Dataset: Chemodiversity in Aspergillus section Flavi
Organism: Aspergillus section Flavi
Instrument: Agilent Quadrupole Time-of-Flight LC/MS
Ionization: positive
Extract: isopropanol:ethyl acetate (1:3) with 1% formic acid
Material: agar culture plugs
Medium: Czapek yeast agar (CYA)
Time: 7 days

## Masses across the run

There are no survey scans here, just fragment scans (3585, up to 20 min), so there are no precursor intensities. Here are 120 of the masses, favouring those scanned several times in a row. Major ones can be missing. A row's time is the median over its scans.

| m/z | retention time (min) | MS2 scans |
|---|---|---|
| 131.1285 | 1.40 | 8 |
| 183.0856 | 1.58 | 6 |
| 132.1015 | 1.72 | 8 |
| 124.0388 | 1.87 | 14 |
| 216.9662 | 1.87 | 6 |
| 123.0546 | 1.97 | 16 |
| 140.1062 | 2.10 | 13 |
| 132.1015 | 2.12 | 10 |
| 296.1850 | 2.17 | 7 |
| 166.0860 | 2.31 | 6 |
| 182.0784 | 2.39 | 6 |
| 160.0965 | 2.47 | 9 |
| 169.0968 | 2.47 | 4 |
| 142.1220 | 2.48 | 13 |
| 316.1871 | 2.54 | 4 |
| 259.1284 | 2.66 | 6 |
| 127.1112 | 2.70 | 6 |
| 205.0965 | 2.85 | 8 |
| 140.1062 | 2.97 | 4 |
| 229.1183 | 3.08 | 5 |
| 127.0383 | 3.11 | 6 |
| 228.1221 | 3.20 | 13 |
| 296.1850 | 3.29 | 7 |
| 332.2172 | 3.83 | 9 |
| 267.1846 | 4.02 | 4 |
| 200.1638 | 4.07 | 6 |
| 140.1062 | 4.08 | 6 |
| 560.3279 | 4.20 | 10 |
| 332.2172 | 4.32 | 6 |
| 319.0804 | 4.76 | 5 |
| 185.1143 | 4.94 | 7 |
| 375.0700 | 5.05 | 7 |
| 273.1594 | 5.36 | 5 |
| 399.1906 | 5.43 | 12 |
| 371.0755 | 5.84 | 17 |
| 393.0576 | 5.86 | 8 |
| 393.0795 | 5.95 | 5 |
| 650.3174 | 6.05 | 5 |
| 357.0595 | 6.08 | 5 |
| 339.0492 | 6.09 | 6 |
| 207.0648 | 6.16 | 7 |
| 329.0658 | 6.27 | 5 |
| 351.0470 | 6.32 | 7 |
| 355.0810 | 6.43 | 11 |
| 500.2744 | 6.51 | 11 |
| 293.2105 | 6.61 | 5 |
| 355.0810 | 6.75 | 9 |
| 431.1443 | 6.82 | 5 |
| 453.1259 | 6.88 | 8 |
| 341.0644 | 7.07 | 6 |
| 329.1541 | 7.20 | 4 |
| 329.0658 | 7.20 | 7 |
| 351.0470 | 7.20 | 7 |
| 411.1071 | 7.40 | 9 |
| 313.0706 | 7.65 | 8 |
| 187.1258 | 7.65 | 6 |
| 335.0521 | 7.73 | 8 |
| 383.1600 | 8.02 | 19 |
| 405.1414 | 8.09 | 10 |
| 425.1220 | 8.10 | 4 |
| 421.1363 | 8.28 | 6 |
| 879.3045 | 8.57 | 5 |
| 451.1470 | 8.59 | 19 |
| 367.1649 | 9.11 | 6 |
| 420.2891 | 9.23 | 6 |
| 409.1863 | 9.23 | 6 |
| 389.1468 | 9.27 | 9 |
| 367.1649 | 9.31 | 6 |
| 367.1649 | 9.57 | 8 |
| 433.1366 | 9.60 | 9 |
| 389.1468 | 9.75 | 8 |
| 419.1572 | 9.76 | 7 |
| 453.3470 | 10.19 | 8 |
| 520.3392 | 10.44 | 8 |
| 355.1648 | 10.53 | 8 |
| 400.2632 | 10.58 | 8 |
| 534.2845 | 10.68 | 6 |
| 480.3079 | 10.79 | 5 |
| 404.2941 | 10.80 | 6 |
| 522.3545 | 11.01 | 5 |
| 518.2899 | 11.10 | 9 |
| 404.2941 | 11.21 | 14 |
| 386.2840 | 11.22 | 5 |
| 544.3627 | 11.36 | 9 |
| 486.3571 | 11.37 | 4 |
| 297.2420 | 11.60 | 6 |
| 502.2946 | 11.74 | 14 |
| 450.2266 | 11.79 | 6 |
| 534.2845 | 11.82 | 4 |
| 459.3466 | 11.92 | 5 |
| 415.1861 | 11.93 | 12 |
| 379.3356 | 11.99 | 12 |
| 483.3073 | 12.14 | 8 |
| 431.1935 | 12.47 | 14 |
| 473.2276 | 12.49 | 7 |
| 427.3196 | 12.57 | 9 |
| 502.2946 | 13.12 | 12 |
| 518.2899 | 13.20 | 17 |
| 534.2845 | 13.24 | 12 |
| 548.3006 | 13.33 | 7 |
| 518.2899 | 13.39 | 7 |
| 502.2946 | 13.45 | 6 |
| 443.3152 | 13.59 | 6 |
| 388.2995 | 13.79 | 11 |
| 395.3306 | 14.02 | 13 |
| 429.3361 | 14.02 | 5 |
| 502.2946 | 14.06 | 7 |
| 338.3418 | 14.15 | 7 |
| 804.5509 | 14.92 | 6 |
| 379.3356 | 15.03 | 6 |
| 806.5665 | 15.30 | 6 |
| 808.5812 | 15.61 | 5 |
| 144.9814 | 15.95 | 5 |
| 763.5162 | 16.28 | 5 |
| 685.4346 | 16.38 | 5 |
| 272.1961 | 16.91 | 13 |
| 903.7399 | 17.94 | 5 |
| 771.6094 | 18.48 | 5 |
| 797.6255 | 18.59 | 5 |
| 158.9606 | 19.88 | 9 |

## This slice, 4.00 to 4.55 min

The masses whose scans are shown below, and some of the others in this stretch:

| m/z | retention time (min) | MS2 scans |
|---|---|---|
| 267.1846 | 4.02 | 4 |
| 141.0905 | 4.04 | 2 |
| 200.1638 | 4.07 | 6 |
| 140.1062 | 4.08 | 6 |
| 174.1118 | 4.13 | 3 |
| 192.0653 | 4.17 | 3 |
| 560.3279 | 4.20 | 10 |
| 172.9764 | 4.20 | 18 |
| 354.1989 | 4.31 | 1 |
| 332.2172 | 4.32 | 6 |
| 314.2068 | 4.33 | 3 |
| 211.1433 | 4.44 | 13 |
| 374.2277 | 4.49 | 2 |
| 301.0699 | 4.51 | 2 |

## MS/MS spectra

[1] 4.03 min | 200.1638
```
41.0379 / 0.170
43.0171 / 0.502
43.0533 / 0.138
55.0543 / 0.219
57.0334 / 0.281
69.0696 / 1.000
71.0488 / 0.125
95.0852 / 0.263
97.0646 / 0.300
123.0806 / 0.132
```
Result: The ion is C11H22NO2+.
Peak assignments: 123.0806 C8H11O+ | 97.0646 C6H9O+ | 95.0852 C7H11+ | 71.0488 C4H7O+ | 69.0696 C5H9+ | 57.0334 C3H5O+ | 55.0543 C4H7+ | 43.0533 C3H7+ | 43.0171 C2H3O+ | 41.0379 C3H5+

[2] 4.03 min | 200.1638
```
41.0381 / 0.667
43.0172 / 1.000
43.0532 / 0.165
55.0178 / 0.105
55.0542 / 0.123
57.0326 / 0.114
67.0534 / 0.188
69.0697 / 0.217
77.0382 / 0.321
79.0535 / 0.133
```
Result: The ion is C11H22NO2+.
Peak assignments: 79.0535 C6H7+ | 77.0382 C6H5+ | 69.0697 C5H9+ | 67.0534 C5H7+ | 57.0326 C3H5O+ | 55.0542 C4H7+ | 55.0178 C3H3O+ | 43.0532 C3H7+ | 43.0172 C2H3O+ | 41.0381 C3H5+

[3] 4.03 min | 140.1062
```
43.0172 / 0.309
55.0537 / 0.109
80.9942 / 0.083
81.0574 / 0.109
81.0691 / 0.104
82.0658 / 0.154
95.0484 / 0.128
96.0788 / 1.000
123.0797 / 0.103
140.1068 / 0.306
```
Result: The ion is C8H14NO+.
Peak assignments: 140.1068 C8H14NO+ (precursor) | 123.0797 C8H11O+ (loss of NH3) | 95.0484 C6H7O+ (loss of C2H7N) | 82.0658 C5H8N+ (loss of C3H6O) | 81.0691 C6H9+ (loss of C2H5NO) | 55.0537 C4H7+ (loss of C4H7NO) | 43.0172 C2H3O+ (loss of C6H11N)

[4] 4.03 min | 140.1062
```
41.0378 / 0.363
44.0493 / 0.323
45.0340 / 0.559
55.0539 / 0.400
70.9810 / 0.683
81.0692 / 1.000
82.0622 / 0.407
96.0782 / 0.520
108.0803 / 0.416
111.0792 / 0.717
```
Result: Best ion formula, uncertain: C8H14NO+.
Candidates for C8H13NO [M+H]+, with the chance of each: 9-Azabicyclo[3.3.1]nonan-3-one, O=C1CC2CCCC(C1)N2 (0.09) | 3-(1,2,3,6-tetrahydropyridin-5-yl)propanal, O=CCCC1=CCCNC1 (0.06) | 2,6-dimethyl-2-azabicyclo[3.2.0]heptan-7-one, CC1C(=O)C2C1CCN2C (0.05) | other (0.80)
Peak assignments: 111.0792 C7H11O+ (loss of CH3N) | 108.0803 C7H10N+ (loss of CH4O) | 81.0692 C6H9+ (loss of C2H5NO) | 55.0539 C4H7+ (loss of C4H7NO) | 45.0340 C2H5O+ (loss of C6H9N) | 44.0493 C2H6N+ (loss of C6H8O) | 41.0378 C3H5+ (loss of C5H9NO)

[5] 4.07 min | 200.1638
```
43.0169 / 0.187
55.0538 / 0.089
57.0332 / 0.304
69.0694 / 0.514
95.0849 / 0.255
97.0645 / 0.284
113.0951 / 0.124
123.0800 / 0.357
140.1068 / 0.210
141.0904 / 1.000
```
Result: Likely formula C11H21NO2 ([M+H]+, ion C11H22NO2+).
Peak assignments: 141.0904 C8H13O2+ (loss of C3H9N) | 140.1068 C8H14NO+ (loss of C3H8O) | 123.0800 C8H11O+ | 113.0951 C7H13O+ (loss of C4H9NO) | 97.0645 C6H9O+ | 95.0849 C7H11+ | 69.0694 C5H9+ | 57.0332 C3H5O+ | 55.0538 C4H7+ | 43.0169 C2H3O+

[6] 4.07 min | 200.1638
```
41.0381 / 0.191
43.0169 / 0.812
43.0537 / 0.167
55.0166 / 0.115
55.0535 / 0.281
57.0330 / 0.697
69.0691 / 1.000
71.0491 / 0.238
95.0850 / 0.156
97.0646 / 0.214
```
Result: The ion is C11H22NO2+.
Peak assignments: 97.0646 C6H9O+ | 95.0850 C7H11+ | 71.0491 C4H7O+ | 69.0691 C5H9+ | 57.0330 C3H5O+ | 55.0535 C4H7+ | 55.0166 C3H3O+ | 43.0537 C3H7+ | 43.0169 C2H3O+ | 41.0381 C3H5+

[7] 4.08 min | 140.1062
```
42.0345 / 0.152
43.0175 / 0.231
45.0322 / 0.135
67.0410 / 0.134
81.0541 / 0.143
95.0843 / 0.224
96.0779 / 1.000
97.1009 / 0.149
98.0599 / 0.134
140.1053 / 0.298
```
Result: Likely formula C8H13NO ([M+H]+, ion C8H14NO+).
Peak assignments: 140.1053 C8H14NO+ (precursor) | 98.0599 C5H8NO+ (loss of C3H6) | 97.1009 C7H13+ (loss of HNCO) | 95.0843 C7H11+ (loss of CH3NO) | 45.0322 C2H5O+ (loss of C6H9N) | 43.0175 C2H3O+ (loss of C6H11N) | 42.0345 C2H4N+ (loss of C6H10O)

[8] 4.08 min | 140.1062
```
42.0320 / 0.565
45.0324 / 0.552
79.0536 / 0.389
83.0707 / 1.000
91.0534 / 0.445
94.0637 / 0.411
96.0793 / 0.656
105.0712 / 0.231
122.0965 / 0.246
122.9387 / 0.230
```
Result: The ion is C8H14NO+. This scan alone may not settle the call.

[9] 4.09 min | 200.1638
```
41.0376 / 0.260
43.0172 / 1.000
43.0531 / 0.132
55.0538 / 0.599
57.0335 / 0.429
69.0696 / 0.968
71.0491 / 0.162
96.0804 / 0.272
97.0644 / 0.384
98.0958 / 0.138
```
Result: Likely formula C11H21NO2 ([M+H]+, ion C11H22NO2+).
Peak assignments: 98.0958 C6H12N+ | 97.0644 C6H9O+ | 96.0804 C6H10N+ | 71.0491 C4H7O+ | 69.0696 C5H9+ | 57.0335 C3H5O+ | 55.0538 C4H7+ | 43.0531 C3H7+ | 43.0172 C2H3O+ | 41.0376 C3H5+

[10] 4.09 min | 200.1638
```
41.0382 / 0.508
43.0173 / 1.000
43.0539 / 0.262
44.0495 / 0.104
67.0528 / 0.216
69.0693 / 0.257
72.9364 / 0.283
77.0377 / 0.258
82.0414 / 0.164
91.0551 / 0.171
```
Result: Likely formula C11H21NO2 ([M+H]+, ion C11H22NO2+).
Peak assignments: 77.0377 C6H5+ | 69.0693 C5H9+ | 44.0495 C2H6N+ | 43.0539 C3H7+ | 43.0173 C2H3O+ | 41.0382 C3H5+

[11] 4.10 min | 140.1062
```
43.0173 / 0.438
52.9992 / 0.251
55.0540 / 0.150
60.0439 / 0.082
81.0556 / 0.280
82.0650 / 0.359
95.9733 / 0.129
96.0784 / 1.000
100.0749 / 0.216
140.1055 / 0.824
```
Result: Likely formula C8H13NO ([M+H]+, ion C8H14NO+).

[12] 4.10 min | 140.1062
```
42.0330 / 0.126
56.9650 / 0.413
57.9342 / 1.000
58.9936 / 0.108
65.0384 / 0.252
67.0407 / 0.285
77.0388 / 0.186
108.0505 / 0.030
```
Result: Best ion formula, uncertain: C8H14NO+. Much of the strong signal is not assigned to this ion.

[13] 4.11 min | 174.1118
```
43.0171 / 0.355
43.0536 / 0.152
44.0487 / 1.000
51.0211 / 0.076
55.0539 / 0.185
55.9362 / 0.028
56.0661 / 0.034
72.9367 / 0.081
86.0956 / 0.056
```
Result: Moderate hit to N-acetyl-l-leucine, CC(=O)NC(CC(C)C)C(=O)O; C8H15NO3 as [M+H]+. The formula is firmer than the structure. Class: Organic acids and derivatives > Carboxylic acids and derivatives.
Peak assignments: 86.0956 C5H12N+ (loss of C3H4O3) | 55.0539 C4H7+ | 44.0487 C2H6N+ | 43.0536 C3H7+ | 43.0171 C2H3O+

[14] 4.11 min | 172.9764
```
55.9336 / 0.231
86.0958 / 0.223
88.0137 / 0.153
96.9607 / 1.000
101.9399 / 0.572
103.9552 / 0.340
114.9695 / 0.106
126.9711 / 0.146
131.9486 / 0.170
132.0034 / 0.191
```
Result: Likely iron adduct ion: FeC4H7NO3+.

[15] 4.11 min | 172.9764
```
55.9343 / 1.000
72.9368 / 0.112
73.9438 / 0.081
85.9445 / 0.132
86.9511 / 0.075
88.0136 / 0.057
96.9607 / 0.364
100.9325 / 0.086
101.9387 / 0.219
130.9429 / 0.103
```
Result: Reads as inorganic or metal-containing ion.

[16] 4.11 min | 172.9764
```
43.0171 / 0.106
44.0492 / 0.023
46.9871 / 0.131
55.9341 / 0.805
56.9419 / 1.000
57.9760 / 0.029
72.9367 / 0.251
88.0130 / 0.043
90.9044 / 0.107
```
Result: Reads as inorganic or metal-containing ion.

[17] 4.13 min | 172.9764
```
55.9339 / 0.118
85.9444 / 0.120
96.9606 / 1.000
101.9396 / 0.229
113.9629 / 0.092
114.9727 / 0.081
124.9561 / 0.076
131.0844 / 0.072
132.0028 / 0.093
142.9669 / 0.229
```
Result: Reads as inorganic or metal-containing ion.

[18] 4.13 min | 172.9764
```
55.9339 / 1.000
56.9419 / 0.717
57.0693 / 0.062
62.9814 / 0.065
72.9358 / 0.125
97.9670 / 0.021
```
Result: Reads as inorganic or metal-containing ion.

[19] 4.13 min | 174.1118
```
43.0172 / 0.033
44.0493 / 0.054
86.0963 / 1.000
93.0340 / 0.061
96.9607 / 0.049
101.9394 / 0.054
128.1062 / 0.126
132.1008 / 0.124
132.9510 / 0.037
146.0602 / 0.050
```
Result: Neutral formula C8H15NO3 ([M+H]+); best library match N-acetyl-l-leucine, SMILES O=C(O)C(CC(C)C)NC(C)=O. Isomers are not excluded. Compound class: Organic acids and derivatives / Carboxylic acids and derivatives.
Peak assignments: 132.1008 C6H14NO2+ (loss of C2H2O) | 128.1062 C7H14NO+ (loss of CH2O2) | 86.0963 C5H12N+ (loss of C3H4O3) | 44.0493 C2H6N+ | 43.0172 C2H3O+

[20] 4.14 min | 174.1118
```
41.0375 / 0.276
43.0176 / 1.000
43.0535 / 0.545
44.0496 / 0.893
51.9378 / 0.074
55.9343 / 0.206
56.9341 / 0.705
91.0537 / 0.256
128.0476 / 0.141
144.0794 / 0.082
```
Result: Likely N-acetyl-l-leucine, CC(=O)NC(CC(C)C)C(=O)O or a close isomer (C8H15NO3, [M+H]+). Class: Carboxylic acids and derivatives.
Peak assignments: 91.0537 C7H7+ | 44.0496 C2H6N+ | 43.0535 C3H7+ | 43.0176 C2H3O+ | 41.0375 C3H5+

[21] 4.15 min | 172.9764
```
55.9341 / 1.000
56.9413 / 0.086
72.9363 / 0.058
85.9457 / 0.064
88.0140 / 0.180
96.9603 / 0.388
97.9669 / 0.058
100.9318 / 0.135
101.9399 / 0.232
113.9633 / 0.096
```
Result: Reads as inorganic or metal-containing ion.

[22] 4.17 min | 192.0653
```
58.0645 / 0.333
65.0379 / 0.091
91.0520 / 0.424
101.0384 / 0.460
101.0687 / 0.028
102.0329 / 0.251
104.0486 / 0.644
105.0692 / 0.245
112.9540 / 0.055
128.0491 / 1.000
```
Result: Likely formula C10H9NO3 ([M+H]+, ion C10H10NO3+). Class: Phenylpropanoic acids.
Peak assignments: 128.0491 C9H6N+ (loss of CH2O2 + H2O) | 105.0692 C8H9+ (loss of C2HNO3) | 104.0486 C7H6N+ (loss of C3H4O3) | 102.0329 C7H4N+ (loss of C3H6O3) | 101.0384 C8H5+ (loss of C2H5NO3) | 65.0379 C5H5+

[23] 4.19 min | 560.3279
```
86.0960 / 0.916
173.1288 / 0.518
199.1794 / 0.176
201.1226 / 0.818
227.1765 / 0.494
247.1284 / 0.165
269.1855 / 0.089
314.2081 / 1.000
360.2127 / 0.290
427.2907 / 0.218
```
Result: [M+H]+ of C25H45N5O9; a weak lead is CCC(C)C(NC(=O)C(N)CC(C)C)C(=O)NC(CO)C(=O)NC(CC(=O)O)C(=O)NC(CC(C)C)C(=O)O or something close to it.
Peak assignments: 360.2127 C16H30N3O6+ | 269.1855 C14H25N2O3+ | 247.1284 C10H19N2O5+ | 201.1226 C9H17N2O3+ | 199.1794 C11H23N2O+ | 173.1288 C8H17N2O2+ | 86.0960 C5H12N+

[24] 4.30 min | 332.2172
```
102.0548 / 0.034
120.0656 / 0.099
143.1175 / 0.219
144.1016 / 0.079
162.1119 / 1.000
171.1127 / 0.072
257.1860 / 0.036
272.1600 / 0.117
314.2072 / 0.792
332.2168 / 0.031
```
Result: Likely formula C15H29N3O5 ([M+H]+, ion C15H30N3O5+). Class: Carboxylic acids and derivatives.
Peak assignments: 332.2168 C15H30N3O5+ (precursor) | 314.2072 C15H28N3O4+ (loss of H2O) | 272.1600 C12H22N3O4+ (loss of C3H8O) | 171.1127 C8H15N2O2+ | 162.1119 C7H16NO3+ | 144.1016 C7H14NO2+ | 143.1175 C7H15N2O+ | 120.0656 C4H10NO3+

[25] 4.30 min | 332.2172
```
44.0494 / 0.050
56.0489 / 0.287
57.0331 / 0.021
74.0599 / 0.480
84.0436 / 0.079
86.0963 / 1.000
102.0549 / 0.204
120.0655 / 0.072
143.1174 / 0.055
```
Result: Likely formula C15H29N3O5 ([M+H]+, ion C15H30N3O5+). Class: Carboxylic acids and derivatives.
Peak assignments: 143.1174 C7H15N2O+ | 120.0655 C4H10NO3+ | 102.0549 C4H8NO2+ | 86.0963 C5H12N+ | 84.0436 C4H6NO+ | 74.0599 C3H8NO+ | 56.0489 C3H6N+ | 44.0494 C2H6N+

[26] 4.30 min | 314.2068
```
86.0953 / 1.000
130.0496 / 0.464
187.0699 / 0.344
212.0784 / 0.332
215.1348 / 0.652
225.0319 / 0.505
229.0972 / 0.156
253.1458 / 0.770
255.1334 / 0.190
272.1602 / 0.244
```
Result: Elutes with scan 24, and the two masses fit one molecule, C15H29N3O5, as [M+H]+ there and [M+H-H2O]+ here. That would make the ion C15H28N3O4+.
Candidates for C15H29N3O5 [M+H-H2O]+, with the chance of each: Marimastat, CNC(=O)C(NC(=O)C(CC(C)C)C(O)C(=O)NO)C(C)(C)C (0.25) | other (0.75)
Peak assignments: 272.1602 C12H22N3O4+ (loss of C3H6) | 255.1334 C12H19N2O4+ (loss of C3H9N) | 212.0784 C9H12N2O4+• | 187.0699 C7H11N2O4+ | 130.0496 C5H8NO3+ | 86.0953 C5H12N+

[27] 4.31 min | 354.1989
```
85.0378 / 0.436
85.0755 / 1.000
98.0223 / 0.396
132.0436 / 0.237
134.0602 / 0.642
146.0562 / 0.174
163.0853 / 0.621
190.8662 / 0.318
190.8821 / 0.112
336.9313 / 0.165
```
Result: Comes out with scan 24, and together they fit one molecule, C15H29N3O5, as [M+H]+ there and [M+Na]+ here. That would make the ion C15H29N3NaO5+.
Peak assignments: 163.0853 C9H11N2O+ | 134.0602 C8H8NO+ | 132.0436 C8H6NO+ | 98.0223 C4H4NO2+ | 85.0755 C4H9N2+

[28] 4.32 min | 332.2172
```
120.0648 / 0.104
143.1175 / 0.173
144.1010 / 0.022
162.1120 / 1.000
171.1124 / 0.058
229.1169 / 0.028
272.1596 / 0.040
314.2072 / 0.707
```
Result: Likely formula C15H29N3O5 ([M+H]+, ion C15H30N3O5+). Class: Carboxylic acids and derivatives.
Peak assignments: 314.2072 C15H28N3O4+ (loss of H2O) | 272.1596 C12H22N3O4+ (loss of C3H8O) | 171.1124 C8H15N2O2+ | 162.1120 C7H16NO3+ | 143.1175 C7H15N2O+ | 120.0648 C4H10NO3+

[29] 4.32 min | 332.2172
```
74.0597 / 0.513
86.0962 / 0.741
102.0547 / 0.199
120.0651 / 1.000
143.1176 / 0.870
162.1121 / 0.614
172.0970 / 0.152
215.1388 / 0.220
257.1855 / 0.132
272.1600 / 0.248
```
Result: Likely formula C15H29N3O5 ([M+H]+, ion C15H30N3O5+). Class: Carboxylic acids and derivatives.
Peak assignments: 272.1600 C12H22N3O4+ (loss of C3H8O) | 257.1855 C13H25N2O3+ (loss of C2H5NO2) | 215.1388 C10H19N2O3+ | 172.0970 C8H14NO3+ | 162.1121 C7H16NO3+ | 143.1176 C7H15N2O+ | 120.0651 C4H10NO3+ | 102.0547 C4H8NO2+ | 86.0962 C5H12N+ | 74.0597 C3H8NO+

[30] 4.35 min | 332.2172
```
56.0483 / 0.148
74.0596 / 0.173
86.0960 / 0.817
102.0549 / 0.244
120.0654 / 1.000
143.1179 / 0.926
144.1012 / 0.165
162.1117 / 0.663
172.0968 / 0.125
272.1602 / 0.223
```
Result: Likely formula C15H29N3O5 ([M+H]+, ion C15H30N3O5+). Class: Carboxylic acids and derivatives.
Peak assignments: 272.1602 C12H22N3O4+ (loss of C3H8O) | 172.0968 C8H14NO3+ | 162.1117 C7H16NO3+ | 144.1012 C7H14NO2+ | 143.1179 C7H15N2O+ | 120.0654 C4H10NO3+ | 102.0549 C4H8NO2+ | 86.0960 C5H12N+ | 74.0596 C3H8NO+ | 56.0483 C3H6N+

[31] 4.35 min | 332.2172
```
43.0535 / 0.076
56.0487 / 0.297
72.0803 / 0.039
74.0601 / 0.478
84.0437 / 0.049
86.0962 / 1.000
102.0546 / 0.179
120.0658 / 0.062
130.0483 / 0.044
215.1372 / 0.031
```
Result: Likely formula C15H29N3O5 ([M+H]+, ion C15H30N3O5+). Class: Carboxylic acids and derivatives.
Peak assignments: 120.0658 C4H10NO3+ | 102.0546 C4H8NO2+ | 86.0962 C5H12N+ | 84.0437 C4H6NO+ | 74.0601 C3H8NO+ | 56.0487 C3H6N+ | 43.0535 C3H7+

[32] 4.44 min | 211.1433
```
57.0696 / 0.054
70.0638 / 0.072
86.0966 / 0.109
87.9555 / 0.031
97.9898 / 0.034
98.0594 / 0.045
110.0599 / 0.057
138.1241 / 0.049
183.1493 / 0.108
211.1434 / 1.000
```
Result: [M+H]+ of C11H18N2O2. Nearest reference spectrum Cyclo(proline-leucine), CC(C)CC1N=C(O)C2CCCN2C1=O; the fit is partial, so an isomer is as likely. (Organic acids and derivatives > Carboxylic acids and derivatives).
Peak assignments: 211.1434 C11H19N2O2+ (precursor) | 183.1493 C10H19N2O+ (loss of CO) | 98.0594 C5H8NO+ | 86.0966 C5H12N+ | 70.0638 C4H8N+

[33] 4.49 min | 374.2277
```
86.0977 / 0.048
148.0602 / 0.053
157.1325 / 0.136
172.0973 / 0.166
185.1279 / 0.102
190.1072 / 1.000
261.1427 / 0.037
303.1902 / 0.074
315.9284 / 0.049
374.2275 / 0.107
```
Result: Likely formula C17H31N3O6 ([M+H]+, ion C17H32N3O6+). Class: Polypeptides.
Peak assignments: 374.2275 C17H32N3O6+ (precursor) | 303.1902 C14H27N2O5+ (loss of C3H5NO) | 190.1072 C8H16NO4+ | 185.1279 C9H17N2O2+ | 172.0973 C8H14NO3+ | 157.1325 C8H17N2O+ | 148.0602 C5H10NO4+

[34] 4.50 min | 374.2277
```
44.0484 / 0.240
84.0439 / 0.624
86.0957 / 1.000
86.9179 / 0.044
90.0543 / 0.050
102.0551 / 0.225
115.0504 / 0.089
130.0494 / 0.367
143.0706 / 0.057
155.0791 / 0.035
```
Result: Likely formula C17H31N3O6 ([M+H]+, ion C17H32N3O6+).
Peak assignments: 143.0706 C7H11O3+ | 130.0494 C5H8NO3+ | 115.0504 C4H7N2O2+ | 102.0551 C4H8NO2+ | 90.0543 C3H8NO2+ | 86.0957 C5H12N+ | 84.0439 C4H6NO+ | 44.0484 C2H6N+

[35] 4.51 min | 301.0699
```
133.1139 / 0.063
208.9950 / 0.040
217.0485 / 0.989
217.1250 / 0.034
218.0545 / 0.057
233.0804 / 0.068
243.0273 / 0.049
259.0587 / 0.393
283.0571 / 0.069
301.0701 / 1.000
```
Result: The ion is C16H13O6+.
Peak assignments: 301.0701 C16H13O6+ (precursor) | 259.0587 C14H11O5+ (loss of C2H2O) | 243.0273 C13H7O5+ (loss of C3H6O) | 217.0485 C12H9O4+ (loss of C4H4O2)

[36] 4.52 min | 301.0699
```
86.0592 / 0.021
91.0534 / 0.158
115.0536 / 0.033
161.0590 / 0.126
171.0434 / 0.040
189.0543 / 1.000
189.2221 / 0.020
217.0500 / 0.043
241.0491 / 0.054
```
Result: The ion is C16H13O6+.
Peak assignments: 241.0491 C14H9O4+ (loss of C2H4O2) | 217.0500 C12H9O4+ (loss of C4H4O2) | 189.0543 C11H9O3+ | 171.0434 C11H7O2+ | 161.0590 C10H9O2+ | 91.0534 C7H7+

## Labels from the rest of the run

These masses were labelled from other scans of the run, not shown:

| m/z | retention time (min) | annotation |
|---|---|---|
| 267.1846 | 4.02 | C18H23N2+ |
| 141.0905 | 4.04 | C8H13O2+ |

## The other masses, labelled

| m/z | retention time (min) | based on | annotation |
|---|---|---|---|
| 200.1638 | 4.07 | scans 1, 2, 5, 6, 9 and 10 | probably C11H21NO2 [M+H]+ |
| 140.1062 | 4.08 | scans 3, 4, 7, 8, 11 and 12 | probably C8H13NO [M+H]+ |
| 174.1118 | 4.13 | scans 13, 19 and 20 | putatively N-acetyl-l-leucine or an isomer, C8H15NO3 [M+H]+ |
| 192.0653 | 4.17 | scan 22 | probably C10H9NO3 [M+H]+ |
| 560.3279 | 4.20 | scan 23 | tentatively CCC(C)C(NC(=O)C(N)CC(C)C)C(=O)NC(CO)C(=O)NC(CC(=O)O)C(=O)NC(CC(C)C)C(=O)O or an isomer, C25H45N5O9 [M+H]+ |
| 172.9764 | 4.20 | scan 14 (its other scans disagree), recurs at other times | probably an iron adduct ion (perhaps background, or a peak's tail) |
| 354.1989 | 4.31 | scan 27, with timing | probably [M+Na]+ of the molecule that gives 332.2172 (C15H29N3O5) |
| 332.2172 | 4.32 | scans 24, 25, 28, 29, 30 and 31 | probably C15H29N3O5 [M+H]+ |
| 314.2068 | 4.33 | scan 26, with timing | probably [M+H-H2O]+ of the molecule that gives 332.2172 (C15H29N3O5) |
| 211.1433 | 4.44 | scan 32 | tentatively Cyclo(proline-leucine) or an isomer, C11H18N2O2 [M+H]+ |
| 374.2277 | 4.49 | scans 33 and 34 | probably C17H31N3O6 [M+H]+ |
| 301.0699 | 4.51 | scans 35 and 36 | C16H13O6+ |

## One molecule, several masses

- At 4.32 min, 3 masses probably come from one molecule, C15H29N3O5: 332.2172 [M+H]+, 354.1989 [M+Na]+ and 314.2068 [M+H-H2O]+.